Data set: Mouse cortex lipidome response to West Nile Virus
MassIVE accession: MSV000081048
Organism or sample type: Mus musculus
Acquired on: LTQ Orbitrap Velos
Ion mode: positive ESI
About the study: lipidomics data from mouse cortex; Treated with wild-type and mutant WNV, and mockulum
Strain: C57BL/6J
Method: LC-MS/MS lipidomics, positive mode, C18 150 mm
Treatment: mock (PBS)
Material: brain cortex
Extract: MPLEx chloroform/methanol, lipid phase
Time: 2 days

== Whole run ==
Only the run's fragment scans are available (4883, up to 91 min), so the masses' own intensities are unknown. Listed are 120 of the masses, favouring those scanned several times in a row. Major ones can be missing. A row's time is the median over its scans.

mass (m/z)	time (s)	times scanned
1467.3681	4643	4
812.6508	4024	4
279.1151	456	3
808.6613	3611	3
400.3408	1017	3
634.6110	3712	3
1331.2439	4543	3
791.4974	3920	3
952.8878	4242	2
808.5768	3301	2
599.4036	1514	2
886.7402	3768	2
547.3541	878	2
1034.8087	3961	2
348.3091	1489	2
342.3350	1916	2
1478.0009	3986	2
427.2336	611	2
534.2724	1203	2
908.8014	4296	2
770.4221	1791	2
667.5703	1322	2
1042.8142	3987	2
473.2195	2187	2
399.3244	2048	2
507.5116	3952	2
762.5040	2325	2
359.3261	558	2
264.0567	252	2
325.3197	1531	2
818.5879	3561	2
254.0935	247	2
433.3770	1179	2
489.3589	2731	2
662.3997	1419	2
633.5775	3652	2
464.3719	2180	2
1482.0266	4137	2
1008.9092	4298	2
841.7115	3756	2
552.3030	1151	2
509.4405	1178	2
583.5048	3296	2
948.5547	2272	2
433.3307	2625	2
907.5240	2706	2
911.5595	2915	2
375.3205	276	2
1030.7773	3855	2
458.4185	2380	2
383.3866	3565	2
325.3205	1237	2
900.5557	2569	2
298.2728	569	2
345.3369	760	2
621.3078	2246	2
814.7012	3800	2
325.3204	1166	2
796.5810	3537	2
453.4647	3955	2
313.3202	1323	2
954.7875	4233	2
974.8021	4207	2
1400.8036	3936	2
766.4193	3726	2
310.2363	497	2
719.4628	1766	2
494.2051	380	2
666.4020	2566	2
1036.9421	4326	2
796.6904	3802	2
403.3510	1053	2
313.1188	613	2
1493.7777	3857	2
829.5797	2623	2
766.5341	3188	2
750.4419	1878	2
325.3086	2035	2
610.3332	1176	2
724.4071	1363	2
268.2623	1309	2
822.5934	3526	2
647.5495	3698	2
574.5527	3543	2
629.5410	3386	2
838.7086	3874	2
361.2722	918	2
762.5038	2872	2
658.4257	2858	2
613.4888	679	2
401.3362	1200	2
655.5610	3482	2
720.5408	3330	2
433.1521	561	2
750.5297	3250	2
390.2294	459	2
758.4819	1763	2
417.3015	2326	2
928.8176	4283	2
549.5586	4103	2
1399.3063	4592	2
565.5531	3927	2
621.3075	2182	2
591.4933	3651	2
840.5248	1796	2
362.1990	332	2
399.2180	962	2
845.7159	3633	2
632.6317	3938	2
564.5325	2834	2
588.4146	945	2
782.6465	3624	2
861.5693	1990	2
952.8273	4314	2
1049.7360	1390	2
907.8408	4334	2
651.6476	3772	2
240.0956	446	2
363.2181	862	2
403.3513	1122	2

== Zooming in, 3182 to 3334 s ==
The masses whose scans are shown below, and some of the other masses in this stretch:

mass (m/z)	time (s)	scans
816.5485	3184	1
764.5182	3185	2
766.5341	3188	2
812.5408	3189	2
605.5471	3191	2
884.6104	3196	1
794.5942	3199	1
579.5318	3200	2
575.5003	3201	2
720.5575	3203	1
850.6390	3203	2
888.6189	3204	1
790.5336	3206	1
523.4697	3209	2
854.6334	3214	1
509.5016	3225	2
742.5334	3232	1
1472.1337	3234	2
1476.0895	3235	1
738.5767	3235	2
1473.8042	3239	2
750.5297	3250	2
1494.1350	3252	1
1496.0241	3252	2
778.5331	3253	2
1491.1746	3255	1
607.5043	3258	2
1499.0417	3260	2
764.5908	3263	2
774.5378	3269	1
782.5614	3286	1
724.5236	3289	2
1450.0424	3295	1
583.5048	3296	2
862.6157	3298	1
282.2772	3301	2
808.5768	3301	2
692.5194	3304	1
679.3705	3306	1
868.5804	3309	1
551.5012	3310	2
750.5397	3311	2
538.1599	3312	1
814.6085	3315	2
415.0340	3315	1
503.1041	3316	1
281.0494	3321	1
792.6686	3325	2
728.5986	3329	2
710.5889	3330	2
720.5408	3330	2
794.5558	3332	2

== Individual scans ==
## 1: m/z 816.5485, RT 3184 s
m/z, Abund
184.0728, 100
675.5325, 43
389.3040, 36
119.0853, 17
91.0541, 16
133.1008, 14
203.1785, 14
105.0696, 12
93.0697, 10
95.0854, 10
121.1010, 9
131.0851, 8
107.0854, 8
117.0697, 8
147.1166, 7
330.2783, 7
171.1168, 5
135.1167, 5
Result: Composition C47H79NO8P+; not identified further. Confidence 1.00. Likely class: Glycerophospholipids.
Peak assignments:
m/z 675.5325 C45H71O4+
m/z 389.3040 C25H41O3+
m/z 330.2783 C22H36NO+
m/z 203.1785 C15H23+
m/z 184.0728 C5H15NO4P+
m/z 171.1168 C13H15+
m/z 147.1166 C11H15+
m/z 135.1167 C10H15+
m/z 133.1008 C10H13+
m/z 131.0851 C10H11+
m/z 121.1010 C9H13+
m/z 119.0853 C9H11+
m/z 117.0697 C9H9+
m/z 107.0854 C8H11+
m/z 105.0696 C8H9+
m/z 95.0854 C7H11+
m/z 93.0697 C7H9+
m/z 91.0541 C7H7+

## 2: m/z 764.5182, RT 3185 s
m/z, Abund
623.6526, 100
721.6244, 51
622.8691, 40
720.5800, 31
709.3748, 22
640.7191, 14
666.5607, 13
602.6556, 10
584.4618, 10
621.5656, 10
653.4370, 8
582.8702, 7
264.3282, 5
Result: Composition C43H75NO8P+; not identified further. This scan alone may not settle the call. Much of the strong signal is not assigned to this ion.

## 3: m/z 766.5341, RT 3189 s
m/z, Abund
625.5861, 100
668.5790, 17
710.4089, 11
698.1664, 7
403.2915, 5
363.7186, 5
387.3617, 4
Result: Composition C43H77NO8P+; not identified further. This scan alone may not settle the call. Much of the strong signal is not assigned to this ion.

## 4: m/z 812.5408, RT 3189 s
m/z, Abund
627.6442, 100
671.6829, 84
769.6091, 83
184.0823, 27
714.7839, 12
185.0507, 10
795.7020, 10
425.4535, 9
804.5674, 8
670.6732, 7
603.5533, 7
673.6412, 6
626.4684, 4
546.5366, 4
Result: Composition C44H79NO10P+; not identified further. This scan alone may not settle the call. Much of the strong signal is not assigned to this ion.

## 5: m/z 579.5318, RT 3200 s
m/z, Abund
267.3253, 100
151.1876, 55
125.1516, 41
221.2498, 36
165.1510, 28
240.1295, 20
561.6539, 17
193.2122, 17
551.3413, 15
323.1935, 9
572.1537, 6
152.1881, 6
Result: Composition C37H71O4+; not identified further. This scan alone may not settle the call.

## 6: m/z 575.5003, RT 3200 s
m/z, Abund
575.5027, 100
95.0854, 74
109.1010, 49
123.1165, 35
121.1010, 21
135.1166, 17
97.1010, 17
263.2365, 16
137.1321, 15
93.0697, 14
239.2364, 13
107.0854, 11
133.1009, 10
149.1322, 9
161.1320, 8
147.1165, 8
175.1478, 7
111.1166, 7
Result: Ion C37H67O4+, likely [M+H-H2O]+ of C37H68O5; structure open. Confidence 0.95. Likely class: Glycerolipids.
Peak assignments:
m/z 575.5027 precursor
m/z 263.2365 C18H31O+
m/z 239.2364 C16H31O+
m/z 175.1478 C13H19+
m/z 161.1320 C12H17+
m/z 149.1322 C11H17+
m/z 147.1165 C11H15+
m/z 137.1321 C10H17+
m/z 135.1166 C10H15+
m/z 133.1009 C10H13+
m/z 123.1165 C9H15+
m/z 121.1010 C9H13+
m/z 111.1166 C8H15+
m/z 109.1010 C8H13+
m/z 107.0854 C8H11+
m/z 97.1010 C7H13+
m/z 95.0854 C7H11+
m/z 93.0697 C7H9+

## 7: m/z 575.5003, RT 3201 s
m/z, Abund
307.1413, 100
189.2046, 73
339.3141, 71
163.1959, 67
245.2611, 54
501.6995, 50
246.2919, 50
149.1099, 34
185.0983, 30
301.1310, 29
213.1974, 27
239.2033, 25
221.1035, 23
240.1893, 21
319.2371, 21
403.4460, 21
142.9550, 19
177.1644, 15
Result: Composition C37H67O4+; not identified further. This scan alone may not settle the call.

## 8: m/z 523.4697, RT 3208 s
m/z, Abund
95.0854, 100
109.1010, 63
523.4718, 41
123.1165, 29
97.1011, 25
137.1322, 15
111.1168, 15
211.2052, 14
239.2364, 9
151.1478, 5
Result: Composition C33H63O4+; not identified further. Confidence 0.96. Likely class: Glycerolipids.
Peak assignments:
m/z 523.4718 precursor
m/z 239.2364 C16H31O+
m/z 211.2052 C14H27O+
m/z 151.1478 C11H19+
m/z 137.1322 C10H17+
m/z 123.1165 C9H15+
m/z 111.1168 C8H15+
m/z 109.1010 C8H13+
m/z 97.1011 C7H13+
m/z 95.0854 C7H11+

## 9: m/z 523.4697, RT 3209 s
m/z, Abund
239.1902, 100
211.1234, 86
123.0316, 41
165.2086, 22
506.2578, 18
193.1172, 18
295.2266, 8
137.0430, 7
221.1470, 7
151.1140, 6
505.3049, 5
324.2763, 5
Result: Composition C33H63O4+; not identified further. This scan alone may not settle the call.

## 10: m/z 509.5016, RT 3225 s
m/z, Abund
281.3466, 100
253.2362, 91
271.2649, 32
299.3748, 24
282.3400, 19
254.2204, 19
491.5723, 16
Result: Composition C32H65N2O2+; not identified further. This scan alone may not settle the call. Much of the strong signal is not assigned to this ion.

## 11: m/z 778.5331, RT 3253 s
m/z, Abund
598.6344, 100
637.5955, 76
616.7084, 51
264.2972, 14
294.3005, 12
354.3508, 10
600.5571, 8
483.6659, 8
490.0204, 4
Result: Best ion formula, uncertain: C44H77NO8P+. Much of the strong signal is not assigned to this ion.

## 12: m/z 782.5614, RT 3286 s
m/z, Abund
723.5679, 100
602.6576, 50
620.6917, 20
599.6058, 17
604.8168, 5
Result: Likely the lipid PC 34:1 (C42H82NO8P, [M+Na]+). This scan alone may not settle the call. Confidence 0.79.
Peak assignments:
m/z 723.5679 C41H81NaO6P+ (loss of CHNO2)

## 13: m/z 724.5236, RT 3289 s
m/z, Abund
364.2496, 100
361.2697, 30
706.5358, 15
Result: Composition C41H75NO7P+; not identified further.

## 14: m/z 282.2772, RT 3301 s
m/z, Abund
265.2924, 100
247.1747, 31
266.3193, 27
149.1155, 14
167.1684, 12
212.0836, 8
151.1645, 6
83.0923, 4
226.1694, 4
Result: Composition C18H36NO+; not identified further. This scan alone may not settle the call. Much of the strong signal is not assigned to this ion.

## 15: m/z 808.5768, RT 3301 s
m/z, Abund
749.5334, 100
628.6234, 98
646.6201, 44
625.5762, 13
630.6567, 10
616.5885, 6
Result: Tentatively the lipid PC 36:2 (C44H84NO8P, [M+Na]+). This scan alone may not settle the call. Confidence 0.65.
Peak assignments:
m/z 749.5334 C41H77NNaO7P+•
m/z 628.6234 C39H82NO4+
m/z 625.5762 C39H77O5+

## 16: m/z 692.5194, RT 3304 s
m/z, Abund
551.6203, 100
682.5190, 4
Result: Composition C37H75NO8P+; not identified further. Much of the strong signal is not assigned to this ion.

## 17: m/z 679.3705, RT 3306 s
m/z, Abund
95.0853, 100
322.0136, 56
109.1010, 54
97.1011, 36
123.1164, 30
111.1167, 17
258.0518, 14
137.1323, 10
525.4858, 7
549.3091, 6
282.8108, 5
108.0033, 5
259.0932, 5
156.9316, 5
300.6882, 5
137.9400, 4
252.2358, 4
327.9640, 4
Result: By mass alone: 137.1323 C10H17+, 123.1164 C9H15+, 111.1167 C8H15+, 109.1010 C8H13+, 97.1011 C7H13+, 95.0853 C7H11+. Tentative formulas, best first: C42H51N2O6+ 0.08. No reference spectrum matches.

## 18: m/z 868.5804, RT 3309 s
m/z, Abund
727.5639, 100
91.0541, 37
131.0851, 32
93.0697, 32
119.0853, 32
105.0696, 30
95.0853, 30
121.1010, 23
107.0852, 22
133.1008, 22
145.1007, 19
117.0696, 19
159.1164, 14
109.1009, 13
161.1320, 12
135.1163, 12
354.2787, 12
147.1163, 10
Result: Level 3: PE 46:10 | C51H82NO8P | [M+H]+. Only the total of carbons and double bonds is known.
Peak assignments:
m/z 727.5639 C49H75O4+
m/z 354.2787 C24H36NO+
m/z 161.1320 C12H17+
m/z 159.1164 C12H15+
m/z 147.1163 C11H15+
m/z 145.1007 C11H13+
m/z 135.1163 C10H15+
m/z 133.1008 C10H13+
m/z 131.0851 C10H11+
m/z 121.1010 C9H13+
m/z 119.0853 C9H11+
m/z 117.0696 C9H9+
m/z 109.1009 C8H13+
m/z 107.0852 C8H11+
m/z 105.0696 C8H9+
m/z 95.0853 C7H11+
m/z 93.0697 C7H9+
m/z 91.0541 C7H7+

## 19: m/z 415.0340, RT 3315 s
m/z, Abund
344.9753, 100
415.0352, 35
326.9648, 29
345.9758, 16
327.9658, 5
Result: Likely inorganic or metal-containing ion. Confidence 0.80.

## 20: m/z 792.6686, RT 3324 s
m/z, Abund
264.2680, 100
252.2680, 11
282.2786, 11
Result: Tentatively the lipid HexCer 42:2;O2 (C48H91NO8, [M+H-H2O]+). Confidence 0.55.
Peak assignments:
m/z 282.2786 C18H36NO+
m/z 264.2680 C18H34N+
m/z 252.2680 C17H34N+

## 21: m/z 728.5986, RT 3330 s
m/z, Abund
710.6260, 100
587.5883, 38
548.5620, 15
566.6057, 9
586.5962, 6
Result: Composition C42H82NO8+; not identified further. This scan alone may not settle the call. Much of the strong signal is not assigned to this ion.

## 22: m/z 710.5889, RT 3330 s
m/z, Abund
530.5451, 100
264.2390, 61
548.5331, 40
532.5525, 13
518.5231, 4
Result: Best ion formula, uncertain: C42H80NO7+. This scan alone may not settle the call.

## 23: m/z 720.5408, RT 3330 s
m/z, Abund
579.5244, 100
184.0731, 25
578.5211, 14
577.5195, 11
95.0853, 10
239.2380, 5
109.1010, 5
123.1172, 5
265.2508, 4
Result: Mass differences fit C2H8NO4P to 579.5244. By mass alone: 109.1010 C8H13+, 95.0853 C7H11+. No formula scored well. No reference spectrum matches.

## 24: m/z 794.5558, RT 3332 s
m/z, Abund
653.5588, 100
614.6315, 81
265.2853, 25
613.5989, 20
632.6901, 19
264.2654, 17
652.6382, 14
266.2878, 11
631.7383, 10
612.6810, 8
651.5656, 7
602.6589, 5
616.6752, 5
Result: Best ion formula, uncertain: C45H79NO8P+. The selected precursor is its M+2 isotope peak.

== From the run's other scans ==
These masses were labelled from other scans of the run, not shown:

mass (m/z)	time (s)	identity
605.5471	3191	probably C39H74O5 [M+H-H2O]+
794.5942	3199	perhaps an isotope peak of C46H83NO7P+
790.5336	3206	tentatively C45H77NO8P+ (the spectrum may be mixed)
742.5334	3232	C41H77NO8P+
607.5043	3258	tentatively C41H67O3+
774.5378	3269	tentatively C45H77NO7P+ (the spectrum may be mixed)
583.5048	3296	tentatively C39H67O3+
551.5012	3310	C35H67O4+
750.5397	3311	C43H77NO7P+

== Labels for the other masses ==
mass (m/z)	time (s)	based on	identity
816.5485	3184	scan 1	C47H79NO8P+
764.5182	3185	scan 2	probably C43H75NO8P+ (the spectrum may be mixed)
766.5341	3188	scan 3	probably C43H77NO8P+ (the spectrum may be mixed)
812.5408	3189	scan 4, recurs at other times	probably C44H79NO10P+ (the spectrum may be mixed) (perhaps background, or a peak's tail)
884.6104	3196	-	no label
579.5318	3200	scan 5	probably C37H71O4+
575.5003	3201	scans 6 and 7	probably C37H68O5 [M+H-H2O]+
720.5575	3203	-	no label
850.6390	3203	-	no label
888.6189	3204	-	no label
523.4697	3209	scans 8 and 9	C33H63O4+
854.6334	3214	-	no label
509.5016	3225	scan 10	probably C32H65N2O2+ (the spectrum may be mixed)
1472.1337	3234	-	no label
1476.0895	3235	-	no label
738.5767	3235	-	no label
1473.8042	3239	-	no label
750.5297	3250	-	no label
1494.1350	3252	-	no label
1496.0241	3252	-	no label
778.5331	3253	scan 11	tentatively C44H77NO8P+ (the spectrum may be mixed)
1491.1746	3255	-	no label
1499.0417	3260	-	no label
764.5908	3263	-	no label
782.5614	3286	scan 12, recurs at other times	likely PC 34:1, C42H82NO8P [M+Na]+ (perhaps background, or a peak's tail)
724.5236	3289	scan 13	probably C41H75NO7P+
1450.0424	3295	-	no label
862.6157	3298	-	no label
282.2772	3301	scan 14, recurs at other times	probably C18H36NO+ (the spectrum may be mixed) (perhaps background, or a peak's tail)
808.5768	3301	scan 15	tentatively PC 36:2, C44H84NO8P [M+Na]+
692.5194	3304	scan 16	probably C37H75NO8P+ (the spectrum may be mixed)
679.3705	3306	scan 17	no label
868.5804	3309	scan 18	PE 46:10, C51H82NO8P [M+H]+
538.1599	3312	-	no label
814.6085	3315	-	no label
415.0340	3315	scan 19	probably an inorganic or metal-containing ion
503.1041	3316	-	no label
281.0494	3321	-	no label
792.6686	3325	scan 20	tentatively HexCer 42:2;O2, C48H91NO8 [M+H-H2O]+
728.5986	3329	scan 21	probably C42H82NO8+ (the spectrum may be mixed)
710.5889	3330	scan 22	tentatively C42H80NO7+
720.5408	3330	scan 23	no label
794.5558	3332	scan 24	perhaps an isotope peak of C45H79NO8P+